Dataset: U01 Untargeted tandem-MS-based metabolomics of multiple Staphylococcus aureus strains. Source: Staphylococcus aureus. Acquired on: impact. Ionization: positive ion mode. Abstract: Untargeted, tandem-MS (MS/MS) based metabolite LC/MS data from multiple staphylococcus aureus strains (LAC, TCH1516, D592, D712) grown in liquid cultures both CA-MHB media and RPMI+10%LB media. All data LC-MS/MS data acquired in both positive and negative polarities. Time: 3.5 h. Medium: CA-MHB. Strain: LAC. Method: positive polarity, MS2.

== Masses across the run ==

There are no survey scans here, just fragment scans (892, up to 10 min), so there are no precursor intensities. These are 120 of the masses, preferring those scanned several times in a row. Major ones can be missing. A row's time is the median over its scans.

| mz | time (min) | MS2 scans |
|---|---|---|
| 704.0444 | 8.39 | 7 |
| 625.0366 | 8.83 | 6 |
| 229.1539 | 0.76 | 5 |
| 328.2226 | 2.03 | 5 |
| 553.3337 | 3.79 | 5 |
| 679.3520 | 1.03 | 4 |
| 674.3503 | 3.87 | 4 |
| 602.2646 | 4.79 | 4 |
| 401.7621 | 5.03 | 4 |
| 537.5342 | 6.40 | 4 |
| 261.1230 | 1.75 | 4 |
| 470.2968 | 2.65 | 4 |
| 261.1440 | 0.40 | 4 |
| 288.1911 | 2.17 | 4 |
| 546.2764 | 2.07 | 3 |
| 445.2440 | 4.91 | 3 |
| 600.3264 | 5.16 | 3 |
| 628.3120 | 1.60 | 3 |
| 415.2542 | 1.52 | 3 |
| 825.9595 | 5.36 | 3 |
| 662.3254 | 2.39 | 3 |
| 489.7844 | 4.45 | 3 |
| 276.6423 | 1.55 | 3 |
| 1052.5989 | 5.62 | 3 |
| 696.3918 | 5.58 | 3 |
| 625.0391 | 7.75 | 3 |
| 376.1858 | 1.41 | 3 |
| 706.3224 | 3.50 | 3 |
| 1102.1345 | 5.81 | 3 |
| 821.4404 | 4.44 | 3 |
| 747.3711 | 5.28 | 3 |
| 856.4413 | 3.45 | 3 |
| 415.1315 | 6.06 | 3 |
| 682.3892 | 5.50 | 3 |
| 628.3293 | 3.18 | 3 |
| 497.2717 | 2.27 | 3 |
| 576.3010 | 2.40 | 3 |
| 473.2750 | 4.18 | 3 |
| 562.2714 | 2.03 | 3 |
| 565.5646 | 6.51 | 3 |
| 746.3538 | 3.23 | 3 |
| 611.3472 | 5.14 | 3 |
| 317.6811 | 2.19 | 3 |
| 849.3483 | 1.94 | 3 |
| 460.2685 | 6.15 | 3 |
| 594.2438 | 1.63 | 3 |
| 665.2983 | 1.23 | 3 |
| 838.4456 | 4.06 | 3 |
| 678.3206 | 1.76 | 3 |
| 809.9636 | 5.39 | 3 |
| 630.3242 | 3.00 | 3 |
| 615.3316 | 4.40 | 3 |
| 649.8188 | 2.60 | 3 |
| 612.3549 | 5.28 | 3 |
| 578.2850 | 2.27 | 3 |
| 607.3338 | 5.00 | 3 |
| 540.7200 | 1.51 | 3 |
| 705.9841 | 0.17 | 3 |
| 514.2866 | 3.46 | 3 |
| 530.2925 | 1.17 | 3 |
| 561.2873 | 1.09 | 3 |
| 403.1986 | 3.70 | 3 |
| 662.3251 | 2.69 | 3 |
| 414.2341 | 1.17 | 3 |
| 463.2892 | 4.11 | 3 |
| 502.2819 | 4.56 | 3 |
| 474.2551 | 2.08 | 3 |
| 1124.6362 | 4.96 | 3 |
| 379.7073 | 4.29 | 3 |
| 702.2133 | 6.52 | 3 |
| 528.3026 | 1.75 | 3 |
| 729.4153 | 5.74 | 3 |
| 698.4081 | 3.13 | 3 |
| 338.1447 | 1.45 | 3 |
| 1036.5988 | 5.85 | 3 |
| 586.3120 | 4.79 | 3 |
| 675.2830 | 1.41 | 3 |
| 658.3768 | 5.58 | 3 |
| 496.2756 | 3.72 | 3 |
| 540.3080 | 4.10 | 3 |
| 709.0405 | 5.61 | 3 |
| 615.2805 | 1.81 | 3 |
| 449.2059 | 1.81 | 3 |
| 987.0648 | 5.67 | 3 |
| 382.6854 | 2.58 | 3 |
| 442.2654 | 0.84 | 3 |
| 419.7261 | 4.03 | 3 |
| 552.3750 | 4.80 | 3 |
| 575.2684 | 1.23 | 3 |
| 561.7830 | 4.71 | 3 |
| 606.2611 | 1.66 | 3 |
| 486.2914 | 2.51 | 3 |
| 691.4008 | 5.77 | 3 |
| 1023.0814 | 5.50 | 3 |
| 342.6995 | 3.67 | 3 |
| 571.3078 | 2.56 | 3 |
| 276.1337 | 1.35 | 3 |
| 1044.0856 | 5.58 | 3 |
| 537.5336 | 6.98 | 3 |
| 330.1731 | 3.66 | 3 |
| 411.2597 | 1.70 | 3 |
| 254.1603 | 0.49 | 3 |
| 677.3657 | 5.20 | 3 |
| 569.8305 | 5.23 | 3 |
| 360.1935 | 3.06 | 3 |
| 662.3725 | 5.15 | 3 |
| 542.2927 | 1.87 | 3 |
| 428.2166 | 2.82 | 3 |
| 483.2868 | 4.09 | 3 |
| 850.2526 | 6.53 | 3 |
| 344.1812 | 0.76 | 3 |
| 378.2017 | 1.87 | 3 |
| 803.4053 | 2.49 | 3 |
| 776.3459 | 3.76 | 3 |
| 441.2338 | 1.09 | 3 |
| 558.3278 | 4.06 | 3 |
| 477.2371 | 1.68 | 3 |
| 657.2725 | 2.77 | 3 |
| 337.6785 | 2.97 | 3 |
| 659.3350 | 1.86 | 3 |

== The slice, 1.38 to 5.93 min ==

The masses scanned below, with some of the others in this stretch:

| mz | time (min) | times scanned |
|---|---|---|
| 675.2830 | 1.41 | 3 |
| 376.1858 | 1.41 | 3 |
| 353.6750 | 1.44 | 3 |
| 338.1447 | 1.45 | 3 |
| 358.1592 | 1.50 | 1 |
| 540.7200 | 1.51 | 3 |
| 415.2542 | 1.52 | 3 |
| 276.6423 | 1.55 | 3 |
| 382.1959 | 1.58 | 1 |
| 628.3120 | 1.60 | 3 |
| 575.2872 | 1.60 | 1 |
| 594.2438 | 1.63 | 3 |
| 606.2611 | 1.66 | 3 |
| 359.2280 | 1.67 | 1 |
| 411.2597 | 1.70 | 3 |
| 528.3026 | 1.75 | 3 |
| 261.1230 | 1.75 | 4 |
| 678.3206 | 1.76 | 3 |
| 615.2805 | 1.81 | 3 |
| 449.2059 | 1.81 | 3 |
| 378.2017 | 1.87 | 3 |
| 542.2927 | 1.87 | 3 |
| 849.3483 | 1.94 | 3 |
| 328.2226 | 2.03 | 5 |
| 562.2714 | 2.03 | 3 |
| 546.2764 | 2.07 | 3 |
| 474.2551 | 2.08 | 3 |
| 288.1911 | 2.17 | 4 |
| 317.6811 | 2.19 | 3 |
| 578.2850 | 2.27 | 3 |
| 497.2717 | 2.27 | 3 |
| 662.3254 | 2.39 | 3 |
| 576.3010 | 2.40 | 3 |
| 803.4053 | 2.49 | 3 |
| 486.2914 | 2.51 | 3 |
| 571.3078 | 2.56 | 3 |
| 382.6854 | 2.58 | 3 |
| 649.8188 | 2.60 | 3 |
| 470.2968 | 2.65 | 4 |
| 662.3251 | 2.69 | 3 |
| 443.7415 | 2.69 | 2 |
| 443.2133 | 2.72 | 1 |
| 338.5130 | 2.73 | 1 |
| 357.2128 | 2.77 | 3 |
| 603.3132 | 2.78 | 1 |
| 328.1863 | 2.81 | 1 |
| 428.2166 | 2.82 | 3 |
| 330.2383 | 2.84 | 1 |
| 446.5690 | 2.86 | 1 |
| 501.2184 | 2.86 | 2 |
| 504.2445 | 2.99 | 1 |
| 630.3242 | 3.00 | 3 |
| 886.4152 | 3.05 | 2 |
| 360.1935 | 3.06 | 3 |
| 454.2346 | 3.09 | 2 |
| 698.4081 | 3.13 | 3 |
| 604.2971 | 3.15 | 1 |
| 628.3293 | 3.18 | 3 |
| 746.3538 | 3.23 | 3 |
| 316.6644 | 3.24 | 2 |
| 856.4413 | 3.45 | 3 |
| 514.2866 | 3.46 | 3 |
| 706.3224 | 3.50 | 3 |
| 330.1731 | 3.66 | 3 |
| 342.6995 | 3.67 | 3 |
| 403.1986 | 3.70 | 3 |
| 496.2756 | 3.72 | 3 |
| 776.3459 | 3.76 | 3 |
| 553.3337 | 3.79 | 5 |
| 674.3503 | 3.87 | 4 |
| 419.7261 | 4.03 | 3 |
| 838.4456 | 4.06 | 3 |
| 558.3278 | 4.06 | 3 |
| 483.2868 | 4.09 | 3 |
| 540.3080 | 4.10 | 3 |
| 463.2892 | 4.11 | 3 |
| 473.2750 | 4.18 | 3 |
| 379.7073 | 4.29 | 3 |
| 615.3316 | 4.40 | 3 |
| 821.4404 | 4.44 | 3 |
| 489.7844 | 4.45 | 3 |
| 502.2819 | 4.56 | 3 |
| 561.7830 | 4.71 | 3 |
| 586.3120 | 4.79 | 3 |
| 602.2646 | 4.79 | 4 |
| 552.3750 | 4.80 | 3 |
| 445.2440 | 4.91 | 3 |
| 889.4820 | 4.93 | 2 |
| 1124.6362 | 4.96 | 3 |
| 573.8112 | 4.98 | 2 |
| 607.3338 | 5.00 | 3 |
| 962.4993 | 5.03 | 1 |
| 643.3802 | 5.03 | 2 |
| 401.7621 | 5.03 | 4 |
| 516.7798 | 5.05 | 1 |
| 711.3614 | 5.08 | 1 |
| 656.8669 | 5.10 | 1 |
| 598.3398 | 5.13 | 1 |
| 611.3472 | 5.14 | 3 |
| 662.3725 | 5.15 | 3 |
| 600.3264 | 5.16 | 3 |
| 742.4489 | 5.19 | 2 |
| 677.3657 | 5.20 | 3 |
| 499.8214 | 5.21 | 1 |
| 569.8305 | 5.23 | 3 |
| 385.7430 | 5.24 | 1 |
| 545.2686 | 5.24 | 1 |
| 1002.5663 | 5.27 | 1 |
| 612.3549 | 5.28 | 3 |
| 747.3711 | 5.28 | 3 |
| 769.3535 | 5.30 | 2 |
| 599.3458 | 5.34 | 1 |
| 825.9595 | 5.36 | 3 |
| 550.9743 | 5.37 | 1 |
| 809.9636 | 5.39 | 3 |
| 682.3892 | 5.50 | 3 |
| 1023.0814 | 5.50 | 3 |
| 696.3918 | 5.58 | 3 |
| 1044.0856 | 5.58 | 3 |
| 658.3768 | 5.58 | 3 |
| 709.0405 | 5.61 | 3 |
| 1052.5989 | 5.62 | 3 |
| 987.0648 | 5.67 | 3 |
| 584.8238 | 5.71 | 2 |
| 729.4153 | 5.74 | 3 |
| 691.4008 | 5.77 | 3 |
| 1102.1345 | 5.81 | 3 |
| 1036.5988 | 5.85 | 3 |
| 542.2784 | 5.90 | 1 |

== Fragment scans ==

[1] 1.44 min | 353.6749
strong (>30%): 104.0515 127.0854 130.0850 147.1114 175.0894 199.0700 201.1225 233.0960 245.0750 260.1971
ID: Not annotated.

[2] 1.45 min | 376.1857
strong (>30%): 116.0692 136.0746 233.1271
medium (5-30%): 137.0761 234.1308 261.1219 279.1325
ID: Tentatively Pro-Tyr-Pro, O=C(NC(Cc1ccc(O)cc1)C(=O)N1CCCC1C(=O)O)C1CCCN1 or a related isomer (C19H25N3O5, [M+H]+). Likely class: Polypeptides.
Fragment ions: m/z 279.1325 C14H19N2O4+ loss of C5H7NO | m/z 261.1219 C14H17N2O3+ loss of C5H9NO2 | m/z 233.1271 C13H17N2O2+ loss of C6H9NO3 | m/z 136.0746 C8H10NO+ | m/z 116.0692 C5H10NO2+

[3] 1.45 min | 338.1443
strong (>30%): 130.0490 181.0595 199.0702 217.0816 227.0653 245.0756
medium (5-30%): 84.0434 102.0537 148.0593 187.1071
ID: Small ions: 130.0490 C5H8NO3+, 102.0537 C4H8NO2+.

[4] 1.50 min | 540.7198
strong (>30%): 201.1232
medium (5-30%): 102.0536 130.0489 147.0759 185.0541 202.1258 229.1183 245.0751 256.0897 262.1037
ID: Small ions: 130.0489 C5H8NO3+, 102.0536 C4H8NO2+.

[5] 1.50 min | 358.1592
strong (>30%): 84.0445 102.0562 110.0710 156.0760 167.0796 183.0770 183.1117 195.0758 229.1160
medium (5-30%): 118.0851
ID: Precursor loses C5H7NO3 to 229.1160. Small ions: 118.0851 C5H12NO2+, 84.0445 C4H6NO+. Possible markers: 84.0445 (glutamate or glutamine fragment).

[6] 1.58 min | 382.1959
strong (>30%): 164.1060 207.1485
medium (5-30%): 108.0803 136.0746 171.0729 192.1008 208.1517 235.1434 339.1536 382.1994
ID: Tentative composition C18H28N3O6+.
Fragment ions: m/z 339.1536 C16H23N2O6+ loss of C2H5N | m/z 235.1434 C13H19N2O2+ loss of C5H9NO4 | m/z 207.1485 C12H19N2O+ loss of C6H9NO5 | m/z 192.1008 C11H14NO2+ loss of C7H14N2O4 | m/z 164.1060 C10H14NO+ | m/z 136.0746 C8H10NO+ | m/z 108.0803 C7H10N+

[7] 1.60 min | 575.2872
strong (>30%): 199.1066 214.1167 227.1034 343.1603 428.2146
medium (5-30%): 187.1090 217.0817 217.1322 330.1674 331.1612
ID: Tentatively NC(=O)CCC(NC(=O)C1CCCN1C(=O)C1CCCN1C(=O)C(N)Cc1ccccc1)C(=O)NC(CO)C(=O)O or a related isomer (C27H38N6O8, [M+H]+). A better scan would help confirm this.
Fragment ions: m/z 428.2146 C23H30N3O5+ loss of C4H9N3O3 | m/z 330.1674 C19H24NO4+ | m/z 217.1322 C13H17N2O+ | m/z 214.1167 C9H16N3O3+ | m/z 199.1066 C9H15N2O3+

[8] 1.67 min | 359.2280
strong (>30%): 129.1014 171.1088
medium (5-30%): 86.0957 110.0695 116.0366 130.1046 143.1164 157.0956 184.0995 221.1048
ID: Tentative composition C16H31N4O5+. A better scan would help confirm this.
Fragment ions: m/z 157.0956 C7H13N2O2+ | m/z 143.1164 C7H15N2O+ | m/z 129.1014 C6H13N2O+ | m/z 110.0695 C5H8N3+ | m/z 86.0957 C5H12N+

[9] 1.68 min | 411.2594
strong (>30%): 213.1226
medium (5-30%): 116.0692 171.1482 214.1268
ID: [M+H]+ of C20H34N4O5; probably CC(C)C(N)C(=O)NC(C(=O)N1CCCC1C(=O)N1CCCC1C(=O)O)C(C)C or a near isomer. Likely class: Polypeptides.
Fragment ions: m/z 213.1226 C10H17N2O3+ loss of C10H18N2O2 | m/z 171.1482 C9H19N2O+ | m/z 116.0692 C5H10NO2+

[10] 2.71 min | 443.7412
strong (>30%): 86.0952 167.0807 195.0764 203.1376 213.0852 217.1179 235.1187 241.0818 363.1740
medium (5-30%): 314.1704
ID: Small ions: 86.0952 C5H12N+. Possible markers: 86.0952 (leucine or isoleucine immonium).

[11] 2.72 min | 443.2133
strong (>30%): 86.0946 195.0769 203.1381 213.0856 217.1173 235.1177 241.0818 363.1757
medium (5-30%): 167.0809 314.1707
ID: Tentative composition C19H31N4O8+.
Fragment ions: m/z 241.0818 C10H13N2O5+ | m/z 217.1173 C9H17N2O4+ | m/z 213.0856 C9H13N2O4+ | m/z 203.1381 C9H19N2O3+ | m/z 167.0809 C8H11N2O2+ | m/z 86.0946 C5H12N+

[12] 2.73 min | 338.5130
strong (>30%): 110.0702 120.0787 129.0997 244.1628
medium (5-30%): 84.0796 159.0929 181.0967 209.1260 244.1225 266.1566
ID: Small ions: 84.0796 C5H10N+. Possible markers: 84.0796 (lysine or pipecolate immonium).

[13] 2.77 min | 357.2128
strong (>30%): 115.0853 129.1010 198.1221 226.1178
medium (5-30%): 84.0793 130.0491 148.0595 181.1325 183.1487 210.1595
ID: Likely formula C16H28N4O5 ([M+H]+, ion C16H29N4O5+).
Possible structures for C16H28N4O5 [M+H]+ (probability): Pro-Gln-Ile, CCC(C)C(NC(=O)C(CCC(N)=O)NC(=O)C1CCCN1)C(=O)O (0.16) | something else (0.84)
Fragment ions: m/z 226.1178 C10H16N3O3+ loss of C6H13NO2 | m/z 210.1595 C11H20N3O+ loss of C5H9NO4 | m/z 198.1221 C9H16N3O2+ loss of C7H13NO3 | m/z 183.1487 C10H19N2O+ loss of C6H10N2O4 | m/z 181.1325 C10H17N2O+ loss of C6H12N2O4 | m/z 148.0595 C5H10NO4+ | m/z 130.0491 C5H8NO3+ | m/z 129.1010 C6H13N2O+ | m/z 115.0853 C5H11N2O+ | m/z 84.0793 C5H10N+

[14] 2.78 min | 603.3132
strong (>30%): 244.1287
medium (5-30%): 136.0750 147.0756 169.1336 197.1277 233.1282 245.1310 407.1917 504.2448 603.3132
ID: [M+H]+ of C29H42N6O8; probably CC(C)C(N)C(=O)N1CCCC1C(=O)NC(Cc1ccc(O)cc1)C(=O)N1CCCC1C(=O)NC(CCC(N)=O)C(=O)O or a near isomer. Likely class: Polypeptides.
Fragment ions: m/z 603.3132 precursor | m/z 233.1282 C13H17N2O2+ | m/z 197.1277 C10H17N2O2+ | m/z 169.1336 C9H17N2O+ | m/z 147.0756 C5H11N2O3+ | m/z 136.0750 C8H10NO+

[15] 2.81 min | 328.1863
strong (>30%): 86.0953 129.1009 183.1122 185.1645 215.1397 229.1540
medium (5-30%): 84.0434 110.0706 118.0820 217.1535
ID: Tentative composition C15H26N3O5+.
Fragment ions: m/z 229.1540 C11H21N2O3+ loss of C4H5NO2 | m/z 217.1535 C10H21N2O3+ loss of C5H5NO2 | m/z 185.1645 C10H21N2O+ loss of C5H5NO4 | m/z 183.1122 C9H15N2O2+ loss of C6H11NO3 | m/z 129.1009 C6H13N2O+ loss of C9H13NO4 | m/z 110.0706 C5H8N3+ | m/z 86.0953 C5H12N+ | m/z 84.0434 C4H6NO+

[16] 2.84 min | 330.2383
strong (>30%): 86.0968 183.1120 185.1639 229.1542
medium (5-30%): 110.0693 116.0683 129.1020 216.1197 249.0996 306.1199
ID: Tentative composition C16H32N3O4+.
Possible structures for C16H31N3O4 [M+H]+ (probability): Leu-Val-Val, CC(C)CC(N)C(=O)NC(C(=O)NC(C(=O)O)C(C)C)C(C)C (0.14) | Ile-Val-Val, CCC(C)C(N)C(=O)NC(C(=O)NC(C(=O)O)C(C)C)C(C)C (0.08) | Val-Ile-Val, CCC(C)C(NC(=O)C(N)C(C)C)C(=O)NC(C(=O)O)C(C)C (0.05) | CC(C)CC(NC(=O)C(NC(=O)OC(C)(C)C)C(C)C)C(N)=O (0.03) | something else (0.70)
Fragment ions: m/z 229.1542 C11H21N2O3+ loss of C5H11NO | m/z 216.1197 C10H18NO4+ loss of C6H14N2 | m/z 185.1639 C10H21N2O+ loss of C6H11NO3 | m/z 183.1120 C9H15N2O2+ loss of C7H17NO2 | m/z 129.1020 C6H13N2O+ | m/z 116.0683 C5H10NO2+ | m/z 110.0693 C5H8N3+ | m/z 86.0968 C5H12N+

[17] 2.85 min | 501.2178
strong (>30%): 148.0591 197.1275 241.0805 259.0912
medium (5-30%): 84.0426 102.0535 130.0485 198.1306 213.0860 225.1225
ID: Likely formula C21H32N4O10 ([M+H]+, ion C21H33N4O10+). Likely class: Polypeptides.
Possible structures for C21H32N4O10 [M+H]+ (probability): CC(C)CC(NC(=O)C1CCC(=O)N1)C(=O)NC(CCC(=O)O)C(=O)NC(CCC(=O)O)C(=O)O (in silico) (0.08) | CCC(C)C(NC(=O)C1CCC(=O)N1)C(=O)NC(CCC(=O)O)C(=O)NC(CCC(=O)O)C(=O)O (in silico) (0.07) | something else (0.85)
Fragment ions: m/z 259.0912 C10H15N2O6+ | m/z 241.0805 C10H13N2O5+ | m/z 225.1225 C11H17N2O3+ | m/z 213.0860 C9H13N2O4+ | m/z 197.1275 C10H17N2O2+ | m/z 148.0591 C5H10NO4+ | m/z 130.0485 C5H8NO3+ | m/z 102.0535 C4H8NO2+

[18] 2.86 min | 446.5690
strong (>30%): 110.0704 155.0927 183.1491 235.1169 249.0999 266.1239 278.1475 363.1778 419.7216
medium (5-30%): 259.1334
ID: Unassigned.

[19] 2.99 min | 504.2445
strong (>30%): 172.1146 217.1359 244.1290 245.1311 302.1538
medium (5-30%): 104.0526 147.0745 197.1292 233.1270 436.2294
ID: Tentative composition C24H34N5O7+. The call may need more than this one scan.
Possible structures for C24H33N5O7 [M+H]+ (probability): NC(=O)CCC(NC(=O)C1CCCN1C(=O)C(Cc1ccc(O)cc1)NC(=O)C1CCCN1)C(=O)O (in silico) (0.11) | something else (0.89)
Fragment ions: m/z 302.1538 C21H20NO+ | m/z 233.1270 C13H17N2O2+ | m/z 197.1292 C15H17+ | m/z 147.0745 C5H11N2O3+

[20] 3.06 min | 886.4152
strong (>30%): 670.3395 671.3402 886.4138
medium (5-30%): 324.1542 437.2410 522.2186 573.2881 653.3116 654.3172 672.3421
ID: Likely formula C37H59N9O16 ([M+H]+, ion C37H60N9O16+).

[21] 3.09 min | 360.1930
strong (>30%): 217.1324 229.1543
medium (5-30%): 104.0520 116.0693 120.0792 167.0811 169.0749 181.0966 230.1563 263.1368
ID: Likely formula C16H29N3O4S ([M+H]+, ion C16H30N3O4S+).
Possible structures for C16H29N3O4S [M+H]+ (probability): Met-Pro-Ile, CCC(C)C(NC(=O)C1CCCN1C(=O)C(N)CCSC)C(=O)O (0.26) | Met-Pro-Leu, CSCCC(N)C(=O)N1CCCC1C(=O)NC(CC(C)C)C(=O)O (0.21) | something else (0.53)
Fragment ions: m/z 263.1368 C14H19N2O3+ | m/z 229.1543 C11H21N2O3+ loss of C5H9NOS | m/z 217.1324 C13H17N2O+ | m/z 181.0966 C9H13N2O2+ loss of C7H17NO2S | m/z 169.0749 C11H9N2+ | m/z 167.0811 C8H11N2O2+ loss of C8H19NO2S | m/z 120.0792 C8H10N+ | m/z 116.0693 C5H10NO2+ | m/z 104.0520 C4H10NS+

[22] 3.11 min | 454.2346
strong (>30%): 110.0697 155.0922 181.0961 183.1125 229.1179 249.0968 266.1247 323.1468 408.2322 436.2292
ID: Unknown.

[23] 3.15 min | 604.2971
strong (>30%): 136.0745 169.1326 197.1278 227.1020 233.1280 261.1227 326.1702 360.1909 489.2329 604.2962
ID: [M+H]+ of C29H41N5O9; probably beta-casochemotide-1, CC(C)C(NC(=O)C1CCCN1C(=O)C(N)Cc1ccc(O)cc1)C(=O)NC(CCC(=O)O)C(=O)N1CCCC1C(=O)O or a near isomer. Likely class: Polypeptides.
Fragment ions: m/z 604.2962 precursor | m/z 489.2329 C24H33N4O7+ loss of C5H9NO2 | m/z 261.1227 C14H17N2O3+ | m/z 233.1280 C13H17N2O2+ | m/z 227.1020 C10H15N2O4+ | m/z 197.1278 C10H17N2O2+ | m/z 169.1326 C9H17N2O+ | m/z 136.0745 C8H10NO+

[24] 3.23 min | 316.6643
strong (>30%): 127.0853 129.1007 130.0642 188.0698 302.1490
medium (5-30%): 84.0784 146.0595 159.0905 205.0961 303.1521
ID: No confident match or formula.

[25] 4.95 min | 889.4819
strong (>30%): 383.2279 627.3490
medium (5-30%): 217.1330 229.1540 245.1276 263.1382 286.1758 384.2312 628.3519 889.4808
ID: Tentatively CCC(C)C(NC(=O)C1CCCN1C(=O)CNC(=O)C1CCCN1C(=O)C(Cc1ccccc1)NC(=O)C1CCCN1C(=O)C(Cc1ccc(O)cc1)NC(=O)C(N)C(C)C)C(=O)O or a related isomer (C46H64N8O10, [M+H]+). Likely class: Carboxylic acids and derivatives.
Possible structures for C46H64N8O10 [M+H]+ (probability): CCC(C)C(NC(=O)C1CCCN1C(=O)CNC(=O)C1CCCN1C(=O)C(Cc1ccccc1)NC(=O)C1CCCN1C(=O)C(Cc1ccc(O)cc1)NC(=O)C(N)C(C)C)C(=O)O (0.38) | something else (0.62)
Fragment ions: m/z 889.4808 precursor | m/z 263.1382 C14H19N2O3+ | m/z 229.1540 C11H21N2O3+ | m/z 217.1330 C13H17N2O+

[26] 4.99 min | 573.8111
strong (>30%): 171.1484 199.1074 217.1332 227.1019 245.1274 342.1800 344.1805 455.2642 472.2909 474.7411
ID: No confident match or formula.

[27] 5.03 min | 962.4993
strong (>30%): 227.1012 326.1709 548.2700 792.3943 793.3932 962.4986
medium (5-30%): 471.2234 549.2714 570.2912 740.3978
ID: Likely formula C48H67N9O12 ([M+H]+, ion C48H68N9O12+). Likely class: Carboxylic acids and derivatives.
Possible structures for C48H67N9O12 [M+H]+ (probability): CC(NC(=O)C(N)C(C)C)C(=O)N1CCCC1C(=O)NC(Cc1ccccc1)C(=O)N1CCCC1C(=O)NC(CCC(=O)O)C(=O)NC(C(=O)NC(Cc1ccccc1)C(=O)NCC(=O)O)C(C)C (in silico) (0.14) | something else (0.86)

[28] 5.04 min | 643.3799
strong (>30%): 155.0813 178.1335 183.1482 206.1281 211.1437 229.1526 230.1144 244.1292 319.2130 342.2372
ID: Likely formula C33H50N6O7 ([M+H]+, ion C33H51N6O7+). Likely class: Polypeptides.
Possible structures for C33H50N6O7 [M+H]+ (probability): CCC(C)C(NC(=O)C(NC(=O)C1CCCN1C(=O)C(Cc1ccccc1)NC(=O)C1CCCN1C(=O)CN)C(C)CC)C(=O)O (0.09) | CCC(C)C(NC(=O)C1CCCN1C(=O)C(Cc1ccccc1)NC(=O)C1CCCN1C(=O)CN)C(=O)NC(CC(C)C)C(=O)O (0.03) | something else (0.88)
Fragment ions: m/z 229.1526 C11H21N2O3+ | m/z 211.1437 C11H19N2O2+ | m/z 206.1281 C11H16N3O+ | m/z 183.1482 C10H19N2O+ | m/z 155.0813 C7H11N2O2+

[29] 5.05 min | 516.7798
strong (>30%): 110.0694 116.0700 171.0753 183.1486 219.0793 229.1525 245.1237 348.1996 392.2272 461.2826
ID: Small ions: 116.0700 C5H10NO2+.

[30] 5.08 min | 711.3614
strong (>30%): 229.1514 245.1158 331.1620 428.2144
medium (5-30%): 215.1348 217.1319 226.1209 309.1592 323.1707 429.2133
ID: No confident match or formula.

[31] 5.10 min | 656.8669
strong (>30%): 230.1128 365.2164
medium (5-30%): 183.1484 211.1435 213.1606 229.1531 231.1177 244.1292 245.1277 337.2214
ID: No confident match or formula.

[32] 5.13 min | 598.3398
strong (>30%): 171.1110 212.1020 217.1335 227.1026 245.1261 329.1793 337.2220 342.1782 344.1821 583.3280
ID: No confident match or formula.

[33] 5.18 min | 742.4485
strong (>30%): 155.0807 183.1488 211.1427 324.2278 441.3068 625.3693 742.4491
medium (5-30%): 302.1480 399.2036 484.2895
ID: Tentatively CCC(C)C(NC(=O)C(NC(=O)C1CCCN1C(=O)C(Cc1ccccc1)NC(=O)C1CCCN1C(=O)CN)C(C)CC)C(=O)NC(C(=O)O)C(C)C or a related isomer (C38H59N7O8, [M+H]+). Likely class: Polypeptides.
Possible structures for C38H59N7O8 [M+H]+ (probability): CCC(C)C(NC(=O)C(NC(=O)C1CCCN1C(=O)C(Cc1ccccc1)NC(=O)C1CCCN1C(=O)CN)C(C)CC)C(=O)NC(C(=O)O)C(C)C (0.42) | CCC(C)C(NC(=O)C1CCCN1C(=O)C(Cc1ccccc1)NC(=O)C1CCCN1C(=O)CN)C(=O)NC(CC(C)C)C(=O)NC(C(=O)O)C(C)C (0.12) | something else (0.46)
Fragment ions: m/z 742.4491 precursor | m/z 399.2036 C26H27N2O2+ | m/z 302.1480 C16H20N3O3+ | m/z 211.1427 C11H19N2O2+ | m/z 183.1488 C10H19N2O+ | m/z 155.0807 C7H11N2O2+

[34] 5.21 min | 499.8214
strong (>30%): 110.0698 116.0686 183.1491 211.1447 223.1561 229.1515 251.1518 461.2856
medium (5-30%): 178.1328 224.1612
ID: Small ions: 116.0686 C5H10NO2+.

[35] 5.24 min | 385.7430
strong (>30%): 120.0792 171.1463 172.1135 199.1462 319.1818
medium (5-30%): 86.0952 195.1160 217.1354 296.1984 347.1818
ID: Small ions: 86.0952 C5H12N+. Possible markers: 86.0952 (leucine or isoleucine immonium).

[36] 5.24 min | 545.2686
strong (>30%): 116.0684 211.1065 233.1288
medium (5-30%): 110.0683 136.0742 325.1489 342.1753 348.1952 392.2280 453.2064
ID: Small ions: 116.0684 C5H10NO2+.

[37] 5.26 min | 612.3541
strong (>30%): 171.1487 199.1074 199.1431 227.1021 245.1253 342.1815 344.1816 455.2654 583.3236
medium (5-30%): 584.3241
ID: No annotation.

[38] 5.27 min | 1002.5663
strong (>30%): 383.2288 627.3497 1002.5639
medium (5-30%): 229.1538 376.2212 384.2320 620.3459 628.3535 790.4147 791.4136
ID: Likely formula C52H75N9O11 ([M+H]+, ion C52H76N9O11+).
Fragment ions: m/z 1002.5639 precursor | m/z 229.1538 C11H21N2O3+

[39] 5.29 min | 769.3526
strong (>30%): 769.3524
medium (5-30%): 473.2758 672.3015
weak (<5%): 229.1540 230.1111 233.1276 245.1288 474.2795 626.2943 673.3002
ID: Likely formula C39H50N6O9 ([M+Na]+, ion C39H50N6NaO9+). Likely class: Polypeptides. This ion alone may not settle the call.
Fragment ions: m/z 769.3524 precursor | m/z 672.3015 C36H42N5O8+ loss of C3H8NNaO

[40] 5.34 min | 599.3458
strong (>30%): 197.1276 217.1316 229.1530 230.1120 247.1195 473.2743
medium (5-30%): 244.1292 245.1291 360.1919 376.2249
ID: Not annotated.

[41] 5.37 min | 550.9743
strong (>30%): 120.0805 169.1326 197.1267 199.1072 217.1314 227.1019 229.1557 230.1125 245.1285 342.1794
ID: Small ions: 120.0805 C8H10N+. Possible markers: 120.0805 (phenylalanine immonium).

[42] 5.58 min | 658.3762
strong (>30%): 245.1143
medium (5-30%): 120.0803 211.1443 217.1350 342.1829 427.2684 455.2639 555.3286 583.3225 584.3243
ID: Small ions: 120.0803 C8H10N+.

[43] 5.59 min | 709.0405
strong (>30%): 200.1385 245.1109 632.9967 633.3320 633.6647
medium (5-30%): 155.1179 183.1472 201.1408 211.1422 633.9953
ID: Small ions: 155.1179 C8H15N2O+.

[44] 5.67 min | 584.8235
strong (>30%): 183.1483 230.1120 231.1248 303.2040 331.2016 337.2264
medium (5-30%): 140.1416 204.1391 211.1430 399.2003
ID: Small ions: 140.1416 C9H18N+.

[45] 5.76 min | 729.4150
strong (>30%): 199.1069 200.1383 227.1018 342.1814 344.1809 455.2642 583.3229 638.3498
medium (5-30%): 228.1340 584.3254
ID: Precursor loses C3H9NO2 to 638.3498.

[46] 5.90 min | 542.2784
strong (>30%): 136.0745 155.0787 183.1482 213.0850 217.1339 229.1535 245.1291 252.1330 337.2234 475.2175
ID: Unknown.

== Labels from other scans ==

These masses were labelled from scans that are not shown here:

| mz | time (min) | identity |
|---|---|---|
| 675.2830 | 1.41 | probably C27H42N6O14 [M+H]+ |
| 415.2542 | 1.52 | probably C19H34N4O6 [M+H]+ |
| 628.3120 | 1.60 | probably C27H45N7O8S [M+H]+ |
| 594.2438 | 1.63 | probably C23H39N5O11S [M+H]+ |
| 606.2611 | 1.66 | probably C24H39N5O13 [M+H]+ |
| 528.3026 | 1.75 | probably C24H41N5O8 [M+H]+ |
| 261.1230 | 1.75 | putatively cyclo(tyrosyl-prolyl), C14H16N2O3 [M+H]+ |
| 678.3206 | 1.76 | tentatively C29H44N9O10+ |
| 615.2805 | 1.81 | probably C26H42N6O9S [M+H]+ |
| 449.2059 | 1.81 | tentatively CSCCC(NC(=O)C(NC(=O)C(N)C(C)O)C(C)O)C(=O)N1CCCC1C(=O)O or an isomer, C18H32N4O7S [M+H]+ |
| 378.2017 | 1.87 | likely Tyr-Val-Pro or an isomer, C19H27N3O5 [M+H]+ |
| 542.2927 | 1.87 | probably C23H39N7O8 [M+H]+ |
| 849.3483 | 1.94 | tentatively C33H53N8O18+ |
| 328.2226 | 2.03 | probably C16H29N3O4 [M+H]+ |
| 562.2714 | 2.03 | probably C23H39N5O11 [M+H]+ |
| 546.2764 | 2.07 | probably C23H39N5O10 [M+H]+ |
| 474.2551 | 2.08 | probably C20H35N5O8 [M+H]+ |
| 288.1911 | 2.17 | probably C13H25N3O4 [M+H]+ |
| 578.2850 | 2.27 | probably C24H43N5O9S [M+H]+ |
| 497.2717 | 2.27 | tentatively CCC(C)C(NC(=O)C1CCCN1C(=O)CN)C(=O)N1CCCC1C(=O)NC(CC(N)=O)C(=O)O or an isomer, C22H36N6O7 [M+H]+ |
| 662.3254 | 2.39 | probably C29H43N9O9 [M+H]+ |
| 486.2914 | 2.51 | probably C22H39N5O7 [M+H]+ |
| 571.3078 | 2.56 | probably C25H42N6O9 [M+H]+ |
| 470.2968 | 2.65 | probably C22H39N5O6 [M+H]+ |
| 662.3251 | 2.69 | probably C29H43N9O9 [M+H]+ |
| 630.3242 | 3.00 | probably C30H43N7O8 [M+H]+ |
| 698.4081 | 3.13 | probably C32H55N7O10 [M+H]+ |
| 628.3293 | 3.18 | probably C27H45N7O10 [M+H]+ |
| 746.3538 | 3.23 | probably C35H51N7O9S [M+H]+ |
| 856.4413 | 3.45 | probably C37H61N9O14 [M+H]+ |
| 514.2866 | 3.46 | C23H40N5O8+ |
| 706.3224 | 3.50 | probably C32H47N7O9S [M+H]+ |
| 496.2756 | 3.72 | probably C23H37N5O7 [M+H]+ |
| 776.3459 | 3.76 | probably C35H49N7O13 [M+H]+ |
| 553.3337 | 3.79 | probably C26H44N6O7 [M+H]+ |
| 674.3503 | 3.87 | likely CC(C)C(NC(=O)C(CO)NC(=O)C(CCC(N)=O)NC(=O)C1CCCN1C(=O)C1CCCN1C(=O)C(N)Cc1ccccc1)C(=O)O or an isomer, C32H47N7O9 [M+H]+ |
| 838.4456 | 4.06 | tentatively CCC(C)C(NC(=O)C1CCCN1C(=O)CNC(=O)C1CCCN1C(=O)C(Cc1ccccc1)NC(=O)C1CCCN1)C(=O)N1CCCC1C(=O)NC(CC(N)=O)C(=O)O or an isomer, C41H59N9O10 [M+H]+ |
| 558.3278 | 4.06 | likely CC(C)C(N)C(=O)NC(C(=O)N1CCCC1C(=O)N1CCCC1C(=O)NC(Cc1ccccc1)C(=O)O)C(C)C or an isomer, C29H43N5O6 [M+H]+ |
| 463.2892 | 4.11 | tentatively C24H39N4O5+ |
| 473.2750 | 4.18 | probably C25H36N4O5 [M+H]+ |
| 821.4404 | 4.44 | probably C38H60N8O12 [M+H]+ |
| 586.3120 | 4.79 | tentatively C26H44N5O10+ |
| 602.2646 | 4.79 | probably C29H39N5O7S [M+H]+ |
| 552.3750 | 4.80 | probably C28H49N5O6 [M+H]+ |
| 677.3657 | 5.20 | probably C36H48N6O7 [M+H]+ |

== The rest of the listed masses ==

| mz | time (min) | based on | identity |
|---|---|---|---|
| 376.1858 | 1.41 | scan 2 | tentatively Pro-Tyr-Pro or an isomer, C19H25N3O5 [M+H]+ |
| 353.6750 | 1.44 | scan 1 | unassigned |
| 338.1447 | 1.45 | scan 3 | unassigned |
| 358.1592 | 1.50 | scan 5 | unassigned |
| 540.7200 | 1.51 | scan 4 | unassigned |
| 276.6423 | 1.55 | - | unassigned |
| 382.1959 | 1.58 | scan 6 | tentatively C18H28N3O6+ |
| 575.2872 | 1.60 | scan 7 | tentatively NC(=O)CCC(NC(=O)C1CCCN1C(=O)C1CCCN1C(=O)C(N)Cc1ccccc1)C(=O)NC(CO)C(=O)O or an isomer, C27H38N6O8 [M+H]+ |
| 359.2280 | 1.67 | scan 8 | tentatively C16H31N4O5+ |
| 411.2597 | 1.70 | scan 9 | likely CC(C)C(N)C(=O)NC(C(=O)N1CCCC1C(=O)N1CCCC1C(=O)O)C(C)C or an isomer, C20H34N4O5 [M+H]+ |
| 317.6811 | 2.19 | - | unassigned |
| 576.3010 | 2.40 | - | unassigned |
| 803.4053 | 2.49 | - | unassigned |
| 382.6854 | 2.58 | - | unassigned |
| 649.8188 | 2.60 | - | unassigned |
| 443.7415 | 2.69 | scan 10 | unassigned |
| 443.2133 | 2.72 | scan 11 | tentatively C19H31N4O8+ |
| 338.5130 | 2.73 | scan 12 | unassigned |
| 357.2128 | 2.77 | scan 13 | probably C16H28N4O5 [M+H]+ |
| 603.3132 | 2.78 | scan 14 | likely CC(C)C(N)C(=O)N1CCCC1C(=O)NC(Cc1ccc(O)cc1)C(=O)N1CCCC1C(=O)NC(CCC(N)=O)C(=O)O or an isomer, C29H42N6O8 [M+H]+ |
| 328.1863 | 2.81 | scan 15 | tentatively C15H26N3O5+ |
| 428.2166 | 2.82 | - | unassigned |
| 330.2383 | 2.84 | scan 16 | tentatively C16H32N3O4+ |
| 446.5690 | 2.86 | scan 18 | unassigned |
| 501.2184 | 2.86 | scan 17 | probably C21H32N4O10 [M+H]+ |
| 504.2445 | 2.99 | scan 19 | tentatively C24H34N5O7+ |
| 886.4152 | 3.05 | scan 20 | probably C37H59N9O16 [M+H]+ |
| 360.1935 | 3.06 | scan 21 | probably C16H29N3O4S [M+H]+ |
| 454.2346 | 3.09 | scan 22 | unassigned |
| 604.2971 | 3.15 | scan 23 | likely beta-casochemotide-1 or an isomer, C29H41N5O9 [M+H]+ |
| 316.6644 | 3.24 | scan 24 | unassigned |
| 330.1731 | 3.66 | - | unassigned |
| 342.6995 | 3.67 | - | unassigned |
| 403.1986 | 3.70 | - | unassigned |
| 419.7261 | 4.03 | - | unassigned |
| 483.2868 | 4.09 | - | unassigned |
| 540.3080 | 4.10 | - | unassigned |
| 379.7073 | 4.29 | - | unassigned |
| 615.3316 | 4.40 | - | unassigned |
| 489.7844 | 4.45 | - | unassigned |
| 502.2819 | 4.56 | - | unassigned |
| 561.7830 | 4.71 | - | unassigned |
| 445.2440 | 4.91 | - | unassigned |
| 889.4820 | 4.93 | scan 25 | tentatively CCC(C)C(NC(=O)C1CCCN1C(=O)CNC(=O)C1CCCN1C(=O)C(Cc1ccccc1)NC(=O)C1CCCN1C(=O)C(Cc1ccc(O)cc1)NC(=O)C(N)C(C)C)C(=O)O or an isomer, C46H64N8O10 [M+H]+ |
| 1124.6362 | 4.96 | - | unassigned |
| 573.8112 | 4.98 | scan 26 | unassigned |
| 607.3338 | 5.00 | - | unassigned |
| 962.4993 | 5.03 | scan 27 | probably C48H67N9O12 [M+H]+ |
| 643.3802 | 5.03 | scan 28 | probably C33H50N6O7 [M+H]+ |
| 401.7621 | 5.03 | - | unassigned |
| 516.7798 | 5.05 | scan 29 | unassigned |
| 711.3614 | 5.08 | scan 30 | unassigned |
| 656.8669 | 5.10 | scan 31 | unassigned |
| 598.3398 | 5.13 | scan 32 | unassigned |
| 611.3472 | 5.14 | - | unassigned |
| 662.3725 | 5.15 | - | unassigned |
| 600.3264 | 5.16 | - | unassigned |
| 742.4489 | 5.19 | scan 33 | tentatively CCC(C)C(NC(=O)C(NC(=O)C1CCCN1C(=O)C(Cc1ccccc1)NC(=O)C1CCCN1C(=O)CN)C(C)CC)C(=O)NC(C(=O)O)C(C)C or an isomer, C38H59N7O8 [M+H]+ |
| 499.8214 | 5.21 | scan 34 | unassigned |
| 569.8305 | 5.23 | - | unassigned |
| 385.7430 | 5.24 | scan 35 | unassigned |
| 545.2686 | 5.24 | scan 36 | unassigned |
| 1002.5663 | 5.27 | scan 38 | probably C52H75N9O11 [M+H]+ |
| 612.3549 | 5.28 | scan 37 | unassigned |
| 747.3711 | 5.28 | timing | probably [M+H]+ of the molecule that gives 769.3535 (C39H50N6O9) |
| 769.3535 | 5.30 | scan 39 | probably C39H50N6O9 [M+Na]+ |
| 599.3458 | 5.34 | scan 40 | unassigned |
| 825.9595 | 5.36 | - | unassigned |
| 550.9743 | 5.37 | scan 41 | unassigned |
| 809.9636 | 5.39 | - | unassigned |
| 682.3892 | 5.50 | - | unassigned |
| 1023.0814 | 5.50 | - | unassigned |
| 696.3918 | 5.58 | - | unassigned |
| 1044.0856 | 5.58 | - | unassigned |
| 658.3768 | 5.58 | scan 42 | unassigned |
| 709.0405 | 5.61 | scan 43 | unassigned |
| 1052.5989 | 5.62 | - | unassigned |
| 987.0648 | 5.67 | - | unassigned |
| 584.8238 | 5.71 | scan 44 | unassigned |
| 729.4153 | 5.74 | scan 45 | unassigned |
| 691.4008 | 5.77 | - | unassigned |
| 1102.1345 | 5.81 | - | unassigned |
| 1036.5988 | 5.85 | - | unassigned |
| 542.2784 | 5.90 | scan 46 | unassigned |

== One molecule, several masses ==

- At 5.30 min, 2 masses probably come from one molecule, C39H50N6O9: 769.3535 [M+Na]+ and 747.3711 [M+H]+.